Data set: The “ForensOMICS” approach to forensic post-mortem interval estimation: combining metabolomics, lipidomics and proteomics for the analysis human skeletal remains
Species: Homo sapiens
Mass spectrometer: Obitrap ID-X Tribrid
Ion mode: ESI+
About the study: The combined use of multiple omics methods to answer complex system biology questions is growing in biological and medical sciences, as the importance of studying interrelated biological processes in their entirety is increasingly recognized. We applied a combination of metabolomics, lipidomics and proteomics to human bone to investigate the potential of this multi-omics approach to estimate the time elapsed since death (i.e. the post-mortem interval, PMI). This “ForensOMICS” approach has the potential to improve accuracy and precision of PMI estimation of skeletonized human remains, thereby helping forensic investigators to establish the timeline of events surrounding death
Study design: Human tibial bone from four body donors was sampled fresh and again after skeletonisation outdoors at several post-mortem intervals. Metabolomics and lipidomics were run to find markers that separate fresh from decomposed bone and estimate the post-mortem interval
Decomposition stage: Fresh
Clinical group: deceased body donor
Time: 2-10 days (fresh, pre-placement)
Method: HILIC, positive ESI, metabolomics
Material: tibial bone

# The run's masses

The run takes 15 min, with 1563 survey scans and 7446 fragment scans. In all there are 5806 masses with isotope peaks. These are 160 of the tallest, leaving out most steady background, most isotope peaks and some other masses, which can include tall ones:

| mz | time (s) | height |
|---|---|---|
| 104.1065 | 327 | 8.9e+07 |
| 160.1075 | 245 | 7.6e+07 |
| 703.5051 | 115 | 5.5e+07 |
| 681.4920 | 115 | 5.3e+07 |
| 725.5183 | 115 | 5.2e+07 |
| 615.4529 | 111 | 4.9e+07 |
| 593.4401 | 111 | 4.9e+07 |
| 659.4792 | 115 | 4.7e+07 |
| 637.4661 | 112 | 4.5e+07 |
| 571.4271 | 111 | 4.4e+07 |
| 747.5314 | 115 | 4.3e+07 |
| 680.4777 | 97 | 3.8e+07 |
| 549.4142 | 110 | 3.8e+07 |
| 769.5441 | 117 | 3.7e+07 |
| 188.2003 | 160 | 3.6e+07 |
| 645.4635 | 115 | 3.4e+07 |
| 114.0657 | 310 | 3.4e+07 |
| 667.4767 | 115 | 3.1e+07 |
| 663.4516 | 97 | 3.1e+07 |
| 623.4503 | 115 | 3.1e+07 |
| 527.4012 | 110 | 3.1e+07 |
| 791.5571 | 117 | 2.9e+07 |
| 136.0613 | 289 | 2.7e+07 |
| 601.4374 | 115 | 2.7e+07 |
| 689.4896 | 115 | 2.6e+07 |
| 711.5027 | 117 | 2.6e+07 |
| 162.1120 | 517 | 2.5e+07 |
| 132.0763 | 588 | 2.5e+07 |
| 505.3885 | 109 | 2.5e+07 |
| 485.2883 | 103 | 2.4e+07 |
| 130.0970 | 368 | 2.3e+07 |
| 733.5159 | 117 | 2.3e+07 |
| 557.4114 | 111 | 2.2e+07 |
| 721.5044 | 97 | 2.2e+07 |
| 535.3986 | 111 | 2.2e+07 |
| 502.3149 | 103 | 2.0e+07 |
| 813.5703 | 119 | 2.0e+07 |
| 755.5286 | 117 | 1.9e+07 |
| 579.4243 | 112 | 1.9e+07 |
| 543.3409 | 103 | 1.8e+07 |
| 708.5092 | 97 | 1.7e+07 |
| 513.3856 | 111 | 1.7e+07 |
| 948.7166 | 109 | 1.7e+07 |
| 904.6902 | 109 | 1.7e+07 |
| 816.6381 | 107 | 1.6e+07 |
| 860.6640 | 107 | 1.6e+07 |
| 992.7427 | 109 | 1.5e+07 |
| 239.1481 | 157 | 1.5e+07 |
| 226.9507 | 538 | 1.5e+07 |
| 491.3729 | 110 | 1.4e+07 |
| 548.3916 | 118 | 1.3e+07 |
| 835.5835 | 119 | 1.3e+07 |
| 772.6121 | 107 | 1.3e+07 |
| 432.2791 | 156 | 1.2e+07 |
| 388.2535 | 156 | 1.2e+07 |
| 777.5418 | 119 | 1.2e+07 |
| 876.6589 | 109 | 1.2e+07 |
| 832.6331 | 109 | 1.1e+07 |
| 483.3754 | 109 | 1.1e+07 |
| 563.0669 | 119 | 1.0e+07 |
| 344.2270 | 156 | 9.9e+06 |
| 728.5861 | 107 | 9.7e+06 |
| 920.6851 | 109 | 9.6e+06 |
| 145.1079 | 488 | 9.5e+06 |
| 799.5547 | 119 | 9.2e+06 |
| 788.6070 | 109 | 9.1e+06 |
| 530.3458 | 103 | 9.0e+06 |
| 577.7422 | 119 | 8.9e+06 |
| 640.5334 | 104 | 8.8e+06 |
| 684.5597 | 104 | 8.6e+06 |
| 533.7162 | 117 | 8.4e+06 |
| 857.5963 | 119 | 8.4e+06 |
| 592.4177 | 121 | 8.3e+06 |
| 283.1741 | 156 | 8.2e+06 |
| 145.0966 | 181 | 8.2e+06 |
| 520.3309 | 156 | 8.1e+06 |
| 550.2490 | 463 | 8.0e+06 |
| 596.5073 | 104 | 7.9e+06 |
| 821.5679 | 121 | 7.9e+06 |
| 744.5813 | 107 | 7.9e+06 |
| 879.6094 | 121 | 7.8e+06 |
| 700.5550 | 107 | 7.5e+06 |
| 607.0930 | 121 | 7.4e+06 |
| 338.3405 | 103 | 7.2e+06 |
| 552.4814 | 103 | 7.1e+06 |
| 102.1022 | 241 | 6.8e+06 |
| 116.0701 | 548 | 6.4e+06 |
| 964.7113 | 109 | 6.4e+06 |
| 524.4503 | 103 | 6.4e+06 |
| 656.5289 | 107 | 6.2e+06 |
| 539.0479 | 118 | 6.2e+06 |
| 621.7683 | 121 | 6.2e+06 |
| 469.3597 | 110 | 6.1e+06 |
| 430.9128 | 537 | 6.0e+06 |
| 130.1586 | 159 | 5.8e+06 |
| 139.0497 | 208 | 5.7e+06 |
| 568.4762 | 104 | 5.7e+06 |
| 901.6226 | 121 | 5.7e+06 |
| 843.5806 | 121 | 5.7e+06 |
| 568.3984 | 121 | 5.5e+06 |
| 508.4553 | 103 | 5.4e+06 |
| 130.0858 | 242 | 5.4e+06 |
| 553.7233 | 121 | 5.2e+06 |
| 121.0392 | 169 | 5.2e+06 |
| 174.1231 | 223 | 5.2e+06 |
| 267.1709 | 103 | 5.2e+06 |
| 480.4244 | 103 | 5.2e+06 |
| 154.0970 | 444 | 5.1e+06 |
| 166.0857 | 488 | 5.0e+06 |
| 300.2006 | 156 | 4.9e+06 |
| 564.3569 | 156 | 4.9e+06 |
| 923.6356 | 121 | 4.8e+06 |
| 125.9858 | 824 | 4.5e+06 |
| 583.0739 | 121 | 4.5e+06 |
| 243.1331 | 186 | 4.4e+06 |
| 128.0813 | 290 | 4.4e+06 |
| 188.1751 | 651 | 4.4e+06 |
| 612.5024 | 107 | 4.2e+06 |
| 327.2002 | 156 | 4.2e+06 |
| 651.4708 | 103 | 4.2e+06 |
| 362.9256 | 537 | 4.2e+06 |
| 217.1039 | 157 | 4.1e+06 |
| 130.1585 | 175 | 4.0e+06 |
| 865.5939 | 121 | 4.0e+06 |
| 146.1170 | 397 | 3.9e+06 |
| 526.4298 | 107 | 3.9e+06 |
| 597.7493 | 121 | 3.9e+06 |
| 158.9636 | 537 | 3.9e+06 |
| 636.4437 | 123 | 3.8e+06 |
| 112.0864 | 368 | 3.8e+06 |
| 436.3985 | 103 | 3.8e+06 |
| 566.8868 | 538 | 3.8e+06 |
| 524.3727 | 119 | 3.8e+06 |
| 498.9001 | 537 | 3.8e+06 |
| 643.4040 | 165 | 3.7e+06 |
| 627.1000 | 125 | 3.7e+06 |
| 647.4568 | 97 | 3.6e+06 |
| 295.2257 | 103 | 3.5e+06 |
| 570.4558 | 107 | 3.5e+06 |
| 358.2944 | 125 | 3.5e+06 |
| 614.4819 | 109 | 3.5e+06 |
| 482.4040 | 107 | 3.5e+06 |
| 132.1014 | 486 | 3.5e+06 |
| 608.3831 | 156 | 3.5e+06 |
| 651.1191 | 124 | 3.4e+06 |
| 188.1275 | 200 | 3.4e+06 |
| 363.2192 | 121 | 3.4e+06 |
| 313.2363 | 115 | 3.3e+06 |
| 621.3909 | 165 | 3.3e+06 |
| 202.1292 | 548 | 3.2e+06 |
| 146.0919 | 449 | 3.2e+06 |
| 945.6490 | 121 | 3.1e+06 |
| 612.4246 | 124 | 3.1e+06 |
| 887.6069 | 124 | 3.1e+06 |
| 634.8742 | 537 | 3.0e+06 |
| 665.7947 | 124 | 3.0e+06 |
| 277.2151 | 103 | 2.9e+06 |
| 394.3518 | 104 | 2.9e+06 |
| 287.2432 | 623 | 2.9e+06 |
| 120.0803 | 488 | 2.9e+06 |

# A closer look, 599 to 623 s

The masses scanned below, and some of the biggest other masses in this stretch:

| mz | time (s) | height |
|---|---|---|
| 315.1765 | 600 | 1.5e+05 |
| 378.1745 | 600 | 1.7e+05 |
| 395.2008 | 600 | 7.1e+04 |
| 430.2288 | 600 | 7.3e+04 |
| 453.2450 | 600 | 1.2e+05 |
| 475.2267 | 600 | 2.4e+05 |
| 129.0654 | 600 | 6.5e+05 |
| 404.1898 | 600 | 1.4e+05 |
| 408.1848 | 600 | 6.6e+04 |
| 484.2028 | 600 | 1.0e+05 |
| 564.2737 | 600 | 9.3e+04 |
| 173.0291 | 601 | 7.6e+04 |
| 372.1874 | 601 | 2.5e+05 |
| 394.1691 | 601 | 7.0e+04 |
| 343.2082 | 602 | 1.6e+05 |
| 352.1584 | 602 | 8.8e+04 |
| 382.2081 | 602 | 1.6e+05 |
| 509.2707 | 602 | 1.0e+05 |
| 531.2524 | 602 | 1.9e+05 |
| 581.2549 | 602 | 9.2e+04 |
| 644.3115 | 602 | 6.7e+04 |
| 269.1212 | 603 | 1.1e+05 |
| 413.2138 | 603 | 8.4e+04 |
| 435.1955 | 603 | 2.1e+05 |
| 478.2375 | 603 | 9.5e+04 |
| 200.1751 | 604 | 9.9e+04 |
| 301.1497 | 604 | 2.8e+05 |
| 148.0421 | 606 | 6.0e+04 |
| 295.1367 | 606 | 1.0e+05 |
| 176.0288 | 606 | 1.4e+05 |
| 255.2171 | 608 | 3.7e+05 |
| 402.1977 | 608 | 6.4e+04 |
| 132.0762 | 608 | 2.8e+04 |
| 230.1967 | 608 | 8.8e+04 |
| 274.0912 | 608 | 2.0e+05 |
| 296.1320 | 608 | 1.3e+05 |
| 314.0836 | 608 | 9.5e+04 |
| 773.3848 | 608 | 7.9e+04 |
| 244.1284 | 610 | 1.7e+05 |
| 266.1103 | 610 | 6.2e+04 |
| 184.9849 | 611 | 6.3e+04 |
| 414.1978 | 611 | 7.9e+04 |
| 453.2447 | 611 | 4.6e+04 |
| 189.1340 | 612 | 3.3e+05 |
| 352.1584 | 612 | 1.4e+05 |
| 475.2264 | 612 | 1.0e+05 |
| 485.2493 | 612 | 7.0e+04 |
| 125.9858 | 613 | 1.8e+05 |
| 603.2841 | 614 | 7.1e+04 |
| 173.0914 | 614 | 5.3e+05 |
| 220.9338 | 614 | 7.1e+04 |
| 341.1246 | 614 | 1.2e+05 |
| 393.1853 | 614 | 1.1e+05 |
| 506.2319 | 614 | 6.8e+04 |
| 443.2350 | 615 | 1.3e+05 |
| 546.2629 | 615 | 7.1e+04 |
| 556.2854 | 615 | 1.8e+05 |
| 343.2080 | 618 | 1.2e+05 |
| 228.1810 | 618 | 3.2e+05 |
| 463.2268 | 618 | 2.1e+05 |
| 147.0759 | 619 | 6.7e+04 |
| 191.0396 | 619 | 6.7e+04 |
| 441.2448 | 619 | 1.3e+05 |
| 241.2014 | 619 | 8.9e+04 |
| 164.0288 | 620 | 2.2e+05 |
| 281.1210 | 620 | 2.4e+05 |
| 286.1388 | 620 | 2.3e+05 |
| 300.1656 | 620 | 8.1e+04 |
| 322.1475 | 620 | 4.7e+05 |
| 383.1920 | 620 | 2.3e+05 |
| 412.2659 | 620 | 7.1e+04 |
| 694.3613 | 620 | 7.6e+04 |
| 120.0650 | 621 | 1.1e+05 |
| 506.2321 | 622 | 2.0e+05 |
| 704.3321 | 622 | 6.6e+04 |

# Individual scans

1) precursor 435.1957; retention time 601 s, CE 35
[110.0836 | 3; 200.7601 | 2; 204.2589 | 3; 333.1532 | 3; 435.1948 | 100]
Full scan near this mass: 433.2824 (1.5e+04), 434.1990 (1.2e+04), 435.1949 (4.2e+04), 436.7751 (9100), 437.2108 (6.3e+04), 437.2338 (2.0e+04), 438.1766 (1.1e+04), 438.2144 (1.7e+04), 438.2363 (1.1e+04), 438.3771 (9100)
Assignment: Likely formula C17H28N6O6 ([M+Na]+, ion C17H28N6NaO6+). Another ion of the same compound would help confirm this. Estimated probability 0.73.
Peaks:
- 333.1532: C16H21N4O4+
- 435.1948: precursor

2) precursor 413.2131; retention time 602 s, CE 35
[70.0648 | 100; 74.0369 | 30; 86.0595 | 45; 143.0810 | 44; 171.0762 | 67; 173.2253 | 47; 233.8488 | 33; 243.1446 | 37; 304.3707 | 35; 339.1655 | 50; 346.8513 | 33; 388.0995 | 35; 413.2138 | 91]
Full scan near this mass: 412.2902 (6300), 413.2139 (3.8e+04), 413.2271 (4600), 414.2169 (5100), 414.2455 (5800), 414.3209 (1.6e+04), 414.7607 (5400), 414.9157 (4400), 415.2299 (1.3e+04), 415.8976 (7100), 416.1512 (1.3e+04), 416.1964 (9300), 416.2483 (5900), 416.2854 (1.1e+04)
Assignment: Likely formula C17H28N6O6 ([M+H]+, ion C17H29N6O6+). This scan alone may not settle the call. Estimated probability 0.75.
Peaks:
- 70.0648: C4H8N+
- 86.0595: C4H8NO+
- 143.0810: C6H11N2O2+
- 171.0762: C7H11N2O3+
- 243.1446: C10H19N4O3+
- 339.1655: C15H23N4O5+ loss of C2H6N2O
- 413.2138: precursor

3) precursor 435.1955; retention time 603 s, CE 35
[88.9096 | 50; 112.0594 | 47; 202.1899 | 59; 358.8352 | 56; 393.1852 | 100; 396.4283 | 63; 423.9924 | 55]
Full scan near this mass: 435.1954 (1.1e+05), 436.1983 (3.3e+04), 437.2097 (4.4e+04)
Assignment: Ion formula probably C17H28N6NaO6+. Another ion of the same compound would help confirm this. Some main peaks are unassigned, so the spectrum may be mixed.

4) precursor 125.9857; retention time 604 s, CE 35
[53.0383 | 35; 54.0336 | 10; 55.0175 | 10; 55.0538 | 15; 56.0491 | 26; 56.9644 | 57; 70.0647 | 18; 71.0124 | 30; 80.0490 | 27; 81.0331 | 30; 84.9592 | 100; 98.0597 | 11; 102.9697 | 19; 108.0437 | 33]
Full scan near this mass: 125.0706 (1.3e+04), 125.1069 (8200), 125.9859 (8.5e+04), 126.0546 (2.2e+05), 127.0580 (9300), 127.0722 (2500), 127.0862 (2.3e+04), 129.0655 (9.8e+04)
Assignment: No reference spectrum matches. Formula: undetermined. The spectrum may be mixed.

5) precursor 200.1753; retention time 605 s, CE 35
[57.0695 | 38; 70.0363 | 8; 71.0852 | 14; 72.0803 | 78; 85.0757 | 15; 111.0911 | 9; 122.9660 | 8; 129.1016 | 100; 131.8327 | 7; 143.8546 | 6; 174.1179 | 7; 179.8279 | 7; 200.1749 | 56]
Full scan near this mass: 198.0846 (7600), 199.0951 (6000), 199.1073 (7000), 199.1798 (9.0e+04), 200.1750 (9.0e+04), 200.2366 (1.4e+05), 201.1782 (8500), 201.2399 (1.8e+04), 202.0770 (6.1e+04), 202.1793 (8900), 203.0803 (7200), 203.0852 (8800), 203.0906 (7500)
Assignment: Likely formula C10H21N3O ([M+H]+, ion C10H22N3O+). Estimated probability 0.70. The spectrum may be mixed.
Peaks:
- 57.0695: C4H9+
- 71.0852: C5H11+
- 72.0803: C4H10N+
- 85.0757: C4H9N2+
- 111.0911: C6H11N2+ loss of C4H11NO
- 129.1016: C6H13N2O+ loss of C4H9N
- 200.1749: precursor

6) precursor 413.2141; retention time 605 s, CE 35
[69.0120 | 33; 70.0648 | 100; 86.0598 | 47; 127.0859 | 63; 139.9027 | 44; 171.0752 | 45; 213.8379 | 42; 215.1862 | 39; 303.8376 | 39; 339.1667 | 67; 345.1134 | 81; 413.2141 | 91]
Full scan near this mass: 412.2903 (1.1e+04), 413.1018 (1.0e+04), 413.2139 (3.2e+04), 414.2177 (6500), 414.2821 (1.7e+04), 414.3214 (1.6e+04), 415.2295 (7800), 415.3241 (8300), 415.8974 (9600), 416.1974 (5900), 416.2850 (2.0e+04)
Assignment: Ion formula probably C17H29N6O6+. This scan alone may not settle the call.

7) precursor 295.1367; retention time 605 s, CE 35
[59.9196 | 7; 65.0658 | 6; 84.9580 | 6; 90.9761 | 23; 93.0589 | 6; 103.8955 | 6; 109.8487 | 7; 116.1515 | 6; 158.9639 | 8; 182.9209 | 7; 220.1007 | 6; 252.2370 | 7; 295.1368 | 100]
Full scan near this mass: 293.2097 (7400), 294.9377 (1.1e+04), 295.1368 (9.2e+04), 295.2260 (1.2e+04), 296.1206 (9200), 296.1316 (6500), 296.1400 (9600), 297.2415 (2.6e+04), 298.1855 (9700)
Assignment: Ion formula probably C11H20N4NaO4+. Another ion of the same compound would help confirm this.

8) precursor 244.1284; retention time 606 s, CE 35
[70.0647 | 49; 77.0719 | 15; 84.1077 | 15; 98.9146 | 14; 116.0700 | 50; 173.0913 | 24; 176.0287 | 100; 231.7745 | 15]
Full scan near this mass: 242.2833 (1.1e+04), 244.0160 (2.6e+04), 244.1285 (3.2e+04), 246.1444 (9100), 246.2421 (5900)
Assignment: Composition C10H18N3O4+; not identified further. This scan alone may not settle the call. Some main peaks are unassigned, so the spectrum may be mixed.

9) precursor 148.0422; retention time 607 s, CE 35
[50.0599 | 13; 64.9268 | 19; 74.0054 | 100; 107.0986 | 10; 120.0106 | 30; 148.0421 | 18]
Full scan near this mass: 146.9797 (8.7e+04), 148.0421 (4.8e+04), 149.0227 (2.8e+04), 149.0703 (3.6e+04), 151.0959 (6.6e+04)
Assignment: Likely formula C5H9NO2S ([M+H]+, ion C5H10NO2S+). Estimated probability 0.84.
Possible structures for C5H9NO2S [M+H]+ (probability):
- thiomorpholine-3-carboxylic acid, O=C(O)C1CSCCN1 (0.28)
- ethyl 2-(methylamino)-2-sulfanylideneacetate, CCOC(=O)C(=S)NC (0.05)
- C=S=C(N)C(=O)OCC (0.03)
- not listed (0.64)
Peaks:
- 74.0054: C2H4NS+ loss of C3H6O2
- 120.0106: C3H6NO2S+ loss of C2H4
- 148.0421: precursor

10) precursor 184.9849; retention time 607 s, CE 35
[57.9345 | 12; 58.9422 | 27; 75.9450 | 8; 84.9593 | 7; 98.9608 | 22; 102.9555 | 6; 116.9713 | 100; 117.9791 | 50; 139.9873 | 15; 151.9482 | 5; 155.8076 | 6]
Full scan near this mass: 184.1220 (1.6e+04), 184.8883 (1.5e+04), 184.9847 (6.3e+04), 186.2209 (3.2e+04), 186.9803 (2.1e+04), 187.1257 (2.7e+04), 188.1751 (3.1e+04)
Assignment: Likely inorganic or metal-containing ion. Estimated probability 0.80.

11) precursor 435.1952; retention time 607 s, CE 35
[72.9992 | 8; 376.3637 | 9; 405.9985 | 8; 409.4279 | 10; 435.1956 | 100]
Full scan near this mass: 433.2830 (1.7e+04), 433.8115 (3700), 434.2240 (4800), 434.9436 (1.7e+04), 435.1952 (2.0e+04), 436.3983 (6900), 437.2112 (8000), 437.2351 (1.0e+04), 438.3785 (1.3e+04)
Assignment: Ion formula probably C17H28N6NaO6+. Another ion of the same compound would help confirm this.

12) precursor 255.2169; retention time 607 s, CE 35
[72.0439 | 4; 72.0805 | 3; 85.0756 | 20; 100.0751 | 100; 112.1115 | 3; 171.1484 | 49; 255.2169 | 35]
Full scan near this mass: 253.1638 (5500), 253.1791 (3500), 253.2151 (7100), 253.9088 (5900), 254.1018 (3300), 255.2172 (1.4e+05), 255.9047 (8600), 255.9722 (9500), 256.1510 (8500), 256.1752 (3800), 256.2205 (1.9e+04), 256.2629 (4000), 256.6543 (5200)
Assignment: Ion formula probably C13H27N4O+. Estimated probability 0.90.
Peaks:
- 72.0439: C3H6NO+
- 85.0756: C4H9N2+
- 100.0751: C5H10NO+
- 171.1484: C9H19N2O+ loss of C4H8N2
- 255.2169: precursor

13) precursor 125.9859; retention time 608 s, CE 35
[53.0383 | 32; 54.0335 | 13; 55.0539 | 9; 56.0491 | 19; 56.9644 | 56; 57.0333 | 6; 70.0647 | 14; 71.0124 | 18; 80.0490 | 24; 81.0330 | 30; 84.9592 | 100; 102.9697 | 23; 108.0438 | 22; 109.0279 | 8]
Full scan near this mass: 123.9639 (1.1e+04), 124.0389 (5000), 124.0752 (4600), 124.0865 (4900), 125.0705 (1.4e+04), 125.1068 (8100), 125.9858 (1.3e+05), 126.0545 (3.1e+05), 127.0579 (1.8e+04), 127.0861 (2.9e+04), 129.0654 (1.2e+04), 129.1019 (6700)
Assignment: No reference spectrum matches. Formula: undetermined. The spectrum may be mixed.

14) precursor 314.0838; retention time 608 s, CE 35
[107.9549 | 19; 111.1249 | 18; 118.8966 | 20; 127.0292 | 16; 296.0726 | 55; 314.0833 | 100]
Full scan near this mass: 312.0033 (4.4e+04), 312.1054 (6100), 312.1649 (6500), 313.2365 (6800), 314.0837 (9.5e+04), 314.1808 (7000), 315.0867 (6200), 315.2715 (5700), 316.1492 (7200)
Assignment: Ion formula probably C11H17NNaO8+.

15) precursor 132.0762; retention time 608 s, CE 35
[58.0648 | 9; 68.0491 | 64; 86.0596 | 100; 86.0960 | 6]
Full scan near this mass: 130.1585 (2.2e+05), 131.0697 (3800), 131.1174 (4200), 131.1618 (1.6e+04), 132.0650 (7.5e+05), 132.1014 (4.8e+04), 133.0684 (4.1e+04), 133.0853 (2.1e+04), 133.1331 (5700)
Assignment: Tentatively Creatine, CN(CC(=O)O)C(=N)N (C4H9N3O2, [M+H]+). The spectrum may be mixed.

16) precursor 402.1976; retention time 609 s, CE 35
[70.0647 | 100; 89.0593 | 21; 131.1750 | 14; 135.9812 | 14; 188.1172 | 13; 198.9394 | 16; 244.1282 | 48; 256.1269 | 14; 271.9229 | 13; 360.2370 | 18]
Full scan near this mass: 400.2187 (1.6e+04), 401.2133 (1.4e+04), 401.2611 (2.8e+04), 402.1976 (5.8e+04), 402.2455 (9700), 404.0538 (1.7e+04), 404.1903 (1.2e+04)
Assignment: Likely formula C16H27N5O7 ([M+H]+, ion C16H28N5O7+). Estimated probability 0.92. Class: Polypeptides. This scan alone may not settle the call.
Peaks:
- 70.0647: C4H8N+
- 89.0593: C4H9O2+
- 188.1172: C11H14N3+
- 244.1282: C10H18N3O4+

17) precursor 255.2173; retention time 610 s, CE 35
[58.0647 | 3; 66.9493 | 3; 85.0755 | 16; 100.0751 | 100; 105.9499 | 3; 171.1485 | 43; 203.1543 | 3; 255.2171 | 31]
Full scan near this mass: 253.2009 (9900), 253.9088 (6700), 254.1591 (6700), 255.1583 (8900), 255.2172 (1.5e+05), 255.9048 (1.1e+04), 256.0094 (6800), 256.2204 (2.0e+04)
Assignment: Ion formula probably C13H27N4O+. Estimated probability 0.90.
Peaks:
- 85.0755: C4H9N2+
- 100.0751: C5H10NO+
- 171.1485: C9H19N2O+ loss of C4H8N2
- 255.2171: precursor

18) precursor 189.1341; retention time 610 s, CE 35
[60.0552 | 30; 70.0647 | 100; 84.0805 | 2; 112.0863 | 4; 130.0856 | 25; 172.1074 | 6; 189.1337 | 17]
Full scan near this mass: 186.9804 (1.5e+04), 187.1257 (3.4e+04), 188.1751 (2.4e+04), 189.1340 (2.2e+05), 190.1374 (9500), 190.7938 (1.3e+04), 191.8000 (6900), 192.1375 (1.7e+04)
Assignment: Likely Arginine methyl ester, COC(=O)C(N)CCCN=C(N)N or a close isomer (C7H16N4O2, [M+H]+). Estimated probability 0.82. Class: Carboxylic acids and derivatives.
Peaks:
- 70.0647: C4H8N+
- 130.0856: C6H12NO2+ loss of CH5N3
- 172.1074: C7H14N3O2+ loss of NH3
- 189.1337: precursor

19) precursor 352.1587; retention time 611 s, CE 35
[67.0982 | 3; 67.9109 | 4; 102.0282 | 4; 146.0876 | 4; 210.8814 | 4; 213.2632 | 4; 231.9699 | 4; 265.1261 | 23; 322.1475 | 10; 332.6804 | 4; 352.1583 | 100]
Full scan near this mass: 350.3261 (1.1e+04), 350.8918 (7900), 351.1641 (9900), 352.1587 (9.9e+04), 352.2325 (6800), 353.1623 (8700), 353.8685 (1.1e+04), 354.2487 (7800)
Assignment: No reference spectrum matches. Ranked ion formulas (unconfirmed): C14H26NO9+ 0.23. Mass differences fit CH2O to 322.1475.

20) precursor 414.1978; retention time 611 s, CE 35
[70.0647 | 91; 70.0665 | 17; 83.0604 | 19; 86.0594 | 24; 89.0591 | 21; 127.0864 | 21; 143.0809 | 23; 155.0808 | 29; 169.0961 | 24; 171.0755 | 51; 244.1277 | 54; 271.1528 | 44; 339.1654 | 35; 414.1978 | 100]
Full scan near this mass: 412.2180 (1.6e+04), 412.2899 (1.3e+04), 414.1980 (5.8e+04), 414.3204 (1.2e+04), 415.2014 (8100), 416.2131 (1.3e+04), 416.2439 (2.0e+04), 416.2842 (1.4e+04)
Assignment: Likely formula C17H27N5O7 ([M+H]+, ion C17H28N5O7+). This scan alone may not settle the call. Estimated probability 0.91.
Possible structures for C17H27N5O7 [M+H]+ (probability):
- CC(NC(=O)C1CCCN1C(=O)CNC(=O)C1CC(O)CN1)C(=O)NCC(=O)O (in silico) (0.15)
- not listed (0.85)
Peaks:
- 70.0647: C4H8N+
- 83.0604: C4H7N2+
- 86.0594: C4H8NO+
- 89.0591: C4H9O2+
- 127.0864: C6H11N2O+
- 143.0809: C6H11N2O2+
- 155.0808: C7H11N2O2+
- 169.0961: C8H13N2O2+
- 171.0755: C7H11N2O3+
- 244.1277: C10H18N3O4+
- 271.1528: C14H23O5+
- 339.1654: C15H23N4O5+ loss of C2H5NO2
- 414.1978: precursor

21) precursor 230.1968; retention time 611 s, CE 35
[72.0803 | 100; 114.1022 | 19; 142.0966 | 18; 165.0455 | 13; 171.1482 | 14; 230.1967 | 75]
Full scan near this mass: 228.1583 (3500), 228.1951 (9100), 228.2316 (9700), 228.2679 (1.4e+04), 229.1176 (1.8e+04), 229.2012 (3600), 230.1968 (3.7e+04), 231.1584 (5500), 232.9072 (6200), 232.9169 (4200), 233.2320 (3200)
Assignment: Likely formula C10H23N5O ([M+H]+, ion C10H24N5O+). Estimated probability 0.88.
Possible structures for C10H23N5O [M+H]+ (probability):
- CC(=O)NCCCNCCCCNC(=N)N (in silico) (0.13)
- not listed (0.87)
Peaks:
- 72.0803: C4H10N+
- 114.1022: C5H12N3+
- 142.0966: C6H12N3O+ loss of C4H12N2
- 171.1482: C9H19N2O+ loss of CH5N3
- 230.1967: precursor

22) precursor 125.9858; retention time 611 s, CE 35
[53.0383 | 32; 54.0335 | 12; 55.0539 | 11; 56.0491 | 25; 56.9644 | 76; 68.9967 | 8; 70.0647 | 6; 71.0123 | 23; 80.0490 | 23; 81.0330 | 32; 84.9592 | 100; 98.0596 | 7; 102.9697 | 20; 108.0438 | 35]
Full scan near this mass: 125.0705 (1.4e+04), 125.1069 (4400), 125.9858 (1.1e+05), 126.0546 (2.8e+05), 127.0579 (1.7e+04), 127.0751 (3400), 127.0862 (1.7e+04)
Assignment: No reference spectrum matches. Formula: undetermined. The spectrum may be mixed.

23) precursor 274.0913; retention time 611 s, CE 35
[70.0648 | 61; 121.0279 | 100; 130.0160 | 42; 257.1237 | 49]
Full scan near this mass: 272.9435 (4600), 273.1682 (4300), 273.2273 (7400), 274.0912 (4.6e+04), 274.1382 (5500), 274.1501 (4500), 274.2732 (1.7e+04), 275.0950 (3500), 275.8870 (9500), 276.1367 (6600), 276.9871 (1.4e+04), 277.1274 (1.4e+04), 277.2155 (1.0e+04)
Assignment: Ion formula probably C11H16NO7+. Estimated probability 0.54.
Possible structures for C11H17NO8 [M+H-H2O]+ (probability):
- 5-N-Acetyl-2-deoxy-2,3-didehydro-neuraminic acid, CC(=O)NC1C(O)C=C(C(=O)O)OC1C(O)C(O)CO (0.28)
- not listed (0.72)
Peaks:
- 70.0648: C4H8N+
- 121.0279: C7H5O2+

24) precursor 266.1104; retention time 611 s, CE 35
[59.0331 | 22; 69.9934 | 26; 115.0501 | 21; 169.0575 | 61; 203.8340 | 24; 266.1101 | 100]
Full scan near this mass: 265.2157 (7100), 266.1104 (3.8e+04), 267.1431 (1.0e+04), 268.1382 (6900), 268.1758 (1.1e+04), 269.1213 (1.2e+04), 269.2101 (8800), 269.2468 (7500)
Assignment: Ion formula probably C10H17N3NaO4+. This scan alone may not settle the call. Estimated probability 0.70.
Possible structures for C10H17N3O4 [M+Na]+ (probability):
- alanylglycyl-proline, CC(N)C(=O)NCC(=O)N1CCCC1C(=O)O (0.17)
- Gly-Pro-Ala, CC(NC(=O)C1CCCN1C(=O)CN)C(=O)O (0.04)
- not listed (0.79)
Peaks:
- 115.0501: C4H7N2O2+
- 169.0575: C5H10N2NaO3+ loss of C5H7NO
- 266.1101: precursor

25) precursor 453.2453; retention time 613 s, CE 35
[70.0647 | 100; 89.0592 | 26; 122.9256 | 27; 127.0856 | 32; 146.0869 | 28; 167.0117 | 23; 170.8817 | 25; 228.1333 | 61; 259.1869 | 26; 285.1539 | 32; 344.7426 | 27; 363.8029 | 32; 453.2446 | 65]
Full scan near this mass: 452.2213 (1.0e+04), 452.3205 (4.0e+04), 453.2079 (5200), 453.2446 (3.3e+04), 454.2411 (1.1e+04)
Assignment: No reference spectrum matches. Formula: undetermined.

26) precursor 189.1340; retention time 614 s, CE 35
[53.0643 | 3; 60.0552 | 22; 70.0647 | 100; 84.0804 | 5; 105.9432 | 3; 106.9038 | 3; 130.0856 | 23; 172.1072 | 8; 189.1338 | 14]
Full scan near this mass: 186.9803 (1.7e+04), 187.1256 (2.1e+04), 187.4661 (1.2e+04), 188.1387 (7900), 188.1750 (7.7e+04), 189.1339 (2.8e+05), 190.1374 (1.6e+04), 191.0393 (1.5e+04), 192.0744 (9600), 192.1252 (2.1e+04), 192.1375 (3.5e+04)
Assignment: Likely Arginine methyl ester, COC(=O)C(N)CCCN=C(N)N or a close isomer (C7H16N4O2, [M+H]+). Estimated probability 0.82. Class: Carboxylic acids and derivatives.
Peaks:
- 70.0647: C4H8N+
- 84.0804: C5H10N+
- 130.0856: C6H12NO2+ loss of CH5N3
- 172.1072: C7H14N3O2+ loss of NH3
- 189.1338: precursor

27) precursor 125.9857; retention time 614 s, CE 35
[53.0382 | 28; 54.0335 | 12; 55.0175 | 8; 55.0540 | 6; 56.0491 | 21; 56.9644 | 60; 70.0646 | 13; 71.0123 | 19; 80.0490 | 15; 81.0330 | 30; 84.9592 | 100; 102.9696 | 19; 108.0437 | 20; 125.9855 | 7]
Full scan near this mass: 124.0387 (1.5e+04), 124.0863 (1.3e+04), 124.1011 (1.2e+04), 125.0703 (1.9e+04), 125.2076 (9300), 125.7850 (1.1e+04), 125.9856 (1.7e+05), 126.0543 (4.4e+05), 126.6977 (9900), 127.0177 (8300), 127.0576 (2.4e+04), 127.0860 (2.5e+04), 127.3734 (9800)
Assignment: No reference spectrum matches. Formula: undetermined. The spectrum may be mixed.

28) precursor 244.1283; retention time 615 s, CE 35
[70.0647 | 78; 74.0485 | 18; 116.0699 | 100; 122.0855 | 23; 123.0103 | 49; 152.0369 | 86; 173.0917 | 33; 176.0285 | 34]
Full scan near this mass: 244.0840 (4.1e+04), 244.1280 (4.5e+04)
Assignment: Likely formula C10H17N3O4 ([M+H]+, ion C10H18N3O4+). This scan alone may not settle the call. Estimated probability 0.74.
Possible structures for C10H17N3O4 [M+H]+ (probability):
- alanylglycyl-proline, CC(N)C(=O)NCC(=O)N1CCCC1C(=O)O (0.06)
- NCCC(=O)NCC(=O)N1CCCC1C(=O)O (in silico) (0.06)
- not listed (0.88)
Peaks:
- 70.0647: C4H8N+
- 116.0699: C5H10NO2+
- 173.0917: C7H13N2O3+ loss of C3H5NO

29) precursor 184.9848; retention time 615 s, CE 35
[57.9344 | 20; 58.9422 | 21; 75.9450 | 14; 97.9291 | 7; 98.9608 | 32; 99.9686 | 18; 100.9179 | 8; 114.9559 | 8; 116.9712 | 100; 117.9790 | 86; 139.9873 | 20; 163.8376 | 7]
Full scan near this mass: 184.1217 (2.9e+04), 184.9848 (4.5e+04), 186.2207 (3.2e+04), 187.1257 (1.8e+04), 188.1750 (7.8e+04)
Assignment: Likely inorganic or metal-containing ion. Estimated probability 0.80.

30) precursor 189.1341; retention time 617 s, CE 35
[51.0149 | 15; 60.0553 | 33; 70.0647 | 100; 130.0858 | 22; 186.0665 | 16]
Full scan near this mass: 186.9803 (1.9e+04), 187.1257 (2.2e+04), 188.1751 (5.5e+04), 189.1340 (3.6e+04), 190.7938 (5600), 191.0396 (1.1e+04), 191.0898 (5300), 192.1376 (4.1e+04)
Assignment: Tentatively Arginine methyl ester, COC(=O)C(N)CCCN=C(N)N (C7H16N4O2, [M+H]+). Estimated probability 0.60. Class: Carboxylic acids and derivatives.
Possible structures for C7H16N4O2 [M+H]+ (probability):
- Arginine methyl ester, COC(=O)C(N)CCCN=C(N)N (0.60)
- not listed (0.40)
Peaks:
- 70.0647: C4H8N+
- 130.0858: C6H12NO2+ loss of CH5N3

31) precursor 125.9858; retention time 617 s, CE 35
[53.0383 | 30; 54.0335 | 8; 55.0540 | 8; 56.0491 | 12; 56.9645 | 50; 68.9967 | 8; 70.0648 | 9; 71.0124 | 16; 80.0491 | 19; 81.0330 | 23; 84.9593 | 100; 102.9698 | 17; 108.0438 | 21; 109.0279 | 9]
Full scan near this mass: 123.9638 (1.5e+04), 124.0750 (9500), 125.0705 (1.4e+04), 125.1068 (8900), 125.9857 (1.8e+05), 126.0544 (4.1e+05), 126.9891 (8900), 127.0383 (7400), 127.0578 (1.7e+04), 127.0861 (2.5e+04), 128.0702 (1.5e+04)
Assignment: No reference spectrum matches. Formula: undetermined. The spectrum may be mixed.

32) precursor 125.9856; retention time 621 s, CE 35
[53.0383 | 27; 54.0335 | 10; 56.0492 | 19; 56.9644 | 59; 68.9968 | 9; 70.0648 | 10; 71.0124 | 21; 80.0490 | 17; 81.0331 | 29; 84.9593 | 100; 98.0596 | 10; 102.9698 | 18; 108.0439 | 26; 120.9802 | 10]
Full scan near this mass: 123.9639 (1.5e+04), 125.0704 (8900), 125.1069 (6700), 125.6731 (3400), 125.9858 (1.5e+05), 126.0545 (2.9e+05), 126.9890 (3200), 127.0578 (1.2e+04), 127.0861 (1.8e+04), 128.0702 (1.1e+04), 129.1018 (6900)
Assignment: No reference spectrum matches. Formula: undetermined. The spectrum may be mixed.

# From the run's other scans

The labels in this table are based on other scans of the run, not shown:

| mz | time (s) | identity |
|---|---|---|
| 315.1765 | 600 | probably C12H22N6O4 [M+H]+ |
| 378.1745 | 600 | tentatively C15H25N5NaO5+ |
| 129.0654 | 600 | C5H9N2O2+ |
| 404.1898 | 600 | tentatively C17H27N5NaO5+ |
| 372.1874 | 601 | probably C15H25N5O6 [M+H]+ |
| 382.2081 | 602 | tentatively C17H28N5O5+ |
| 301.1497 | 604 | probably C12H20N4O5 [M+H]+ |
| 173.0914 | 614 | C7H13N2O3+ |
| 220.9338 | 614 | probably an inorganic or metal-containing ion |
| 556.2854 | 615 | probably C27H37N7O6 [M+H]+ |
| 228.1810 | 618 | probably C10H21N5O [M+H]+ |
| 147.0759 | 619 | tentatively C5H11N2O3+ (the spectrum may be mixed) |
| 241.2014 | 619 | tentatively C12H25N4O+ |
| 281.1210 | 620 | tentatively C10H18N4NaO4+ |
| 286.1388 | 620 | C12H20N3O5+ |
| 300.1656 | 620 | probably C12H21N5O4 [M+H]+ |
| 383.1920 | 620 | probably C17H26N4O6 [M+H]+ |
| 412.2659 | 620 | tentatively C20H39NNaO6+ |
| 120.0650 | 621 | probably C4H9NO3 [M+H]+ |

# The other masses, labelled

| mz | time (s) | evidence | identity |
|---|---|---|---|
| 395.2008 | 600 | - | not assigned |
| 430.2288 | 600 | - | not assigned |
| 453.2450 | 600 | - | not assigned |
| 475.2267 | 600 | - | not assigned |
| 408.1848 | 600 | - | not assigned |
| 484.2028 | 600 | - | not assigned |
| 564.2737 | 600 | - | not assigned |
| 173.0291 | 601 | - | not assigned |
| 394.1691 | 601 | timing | probably [M+Na]+ of the molecule that gives 372.1874 (C15H25N5O6) |
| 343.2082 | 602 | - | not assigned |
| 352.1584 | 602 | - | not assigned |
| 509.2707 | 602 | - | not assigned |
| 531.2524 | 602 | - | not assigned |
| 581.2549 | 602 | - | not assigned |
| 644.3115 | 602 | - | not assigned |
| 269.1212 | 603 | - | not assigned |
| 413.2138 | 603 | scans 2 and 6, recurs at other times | probably C17H28N6O6 [M+H]+ (perhaps background, or a peak's tail) |
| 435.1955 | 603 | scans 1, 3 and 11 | probably C17H28N6O6 [M+Na]+ |
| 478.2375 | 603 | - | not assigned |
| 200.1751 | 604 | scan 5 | probably C10H21N3O [M+H]+ (the spectrum may be mixed) |
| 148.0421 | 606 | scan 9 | probably C5H9NO2S [M+H]+ |
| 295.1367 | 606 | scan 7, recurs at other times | tentatively C11H20N4NaO4+ (perhaps background, or a peak's tail) |
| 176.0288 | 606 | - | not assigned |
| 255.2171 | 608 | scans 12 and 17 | tentatively C13H27N4O+ |
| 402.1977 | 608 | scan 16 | probably C16H27N5O7 [M+H]+ |
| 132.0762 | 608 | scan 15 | tentatively Creatine, C4H9N3O2 [M+H]+ (the spectrum may be mixed) |
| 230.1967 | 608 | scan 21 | probably C10H23N5O [M+H]+ |
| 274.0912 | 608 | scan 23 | tentatively C11H16NO7+ |
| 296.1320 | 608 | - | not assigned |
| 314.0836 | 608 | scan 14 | tentatively C11H17NNaO8+ |
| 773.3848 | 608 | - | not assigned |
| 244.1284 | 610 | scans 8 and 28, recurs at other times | probably C10H17N3O4 [M+H]+ (perhaps background, or a peak's tail) |
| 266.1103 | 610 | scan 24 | tentatively C10H17N3NaO4+ |
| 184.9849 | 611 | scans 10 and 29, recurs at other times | probably an inorganic or metal-containing ion (perhaps background, or a peak's tail) |
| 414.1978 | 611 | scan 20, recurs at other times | probably C17H27N5O7 [M+H]+ (perhaps background, or a peak's tail) |
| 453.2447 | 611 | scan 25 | not assigned |
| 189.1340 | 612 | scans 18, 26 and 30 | likely Arginine methyl ester or an isomer, C7H16N4O2 [M+H]+ |
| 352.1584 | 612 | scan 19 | not assigned |
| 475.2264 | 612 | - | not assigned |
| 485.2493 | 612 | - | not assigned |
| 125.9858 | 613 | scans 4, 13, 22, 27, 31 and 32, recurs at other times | not assigned (perhaps background, or a peak's tail) |
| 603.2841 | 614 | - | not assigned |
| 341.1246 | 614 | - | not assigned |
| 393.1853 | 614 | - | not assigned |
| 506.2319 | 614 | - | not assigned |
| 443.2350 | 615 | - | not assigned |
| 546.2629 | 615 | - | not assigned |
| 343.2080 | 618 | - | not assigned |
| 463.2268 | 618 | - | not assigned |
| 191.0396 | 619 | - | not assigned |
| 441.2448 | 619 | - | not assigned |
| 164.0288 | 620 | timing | probably [M+2Na-H]+ of the molecule that gives 120.0650 (C4H9NO3) |
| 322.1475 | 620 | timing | probably [M+Na]+ of the molecule that gives 300.1656 (C12H21N5O4) |
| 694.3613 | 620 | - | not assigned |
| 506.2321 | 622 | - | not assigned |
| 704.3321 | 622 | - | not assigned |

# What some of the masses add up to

- At 601 s, 2 masses probably come from one molecule, C15H25N5O6: 372.1874 [M+H]+ and 394.1691 [M+Na]+.
- At 620 s, 2 masses probably come from one molecule, C12H21N5O4: 300.1656 [M+H]+ and 322.1475 [M+Na]+.
- At 621 s, 2 masses probably come from one molecule, C4H9NO3: 120.0650 [M+H]+ and 164.0288 [M+2Na-H]+.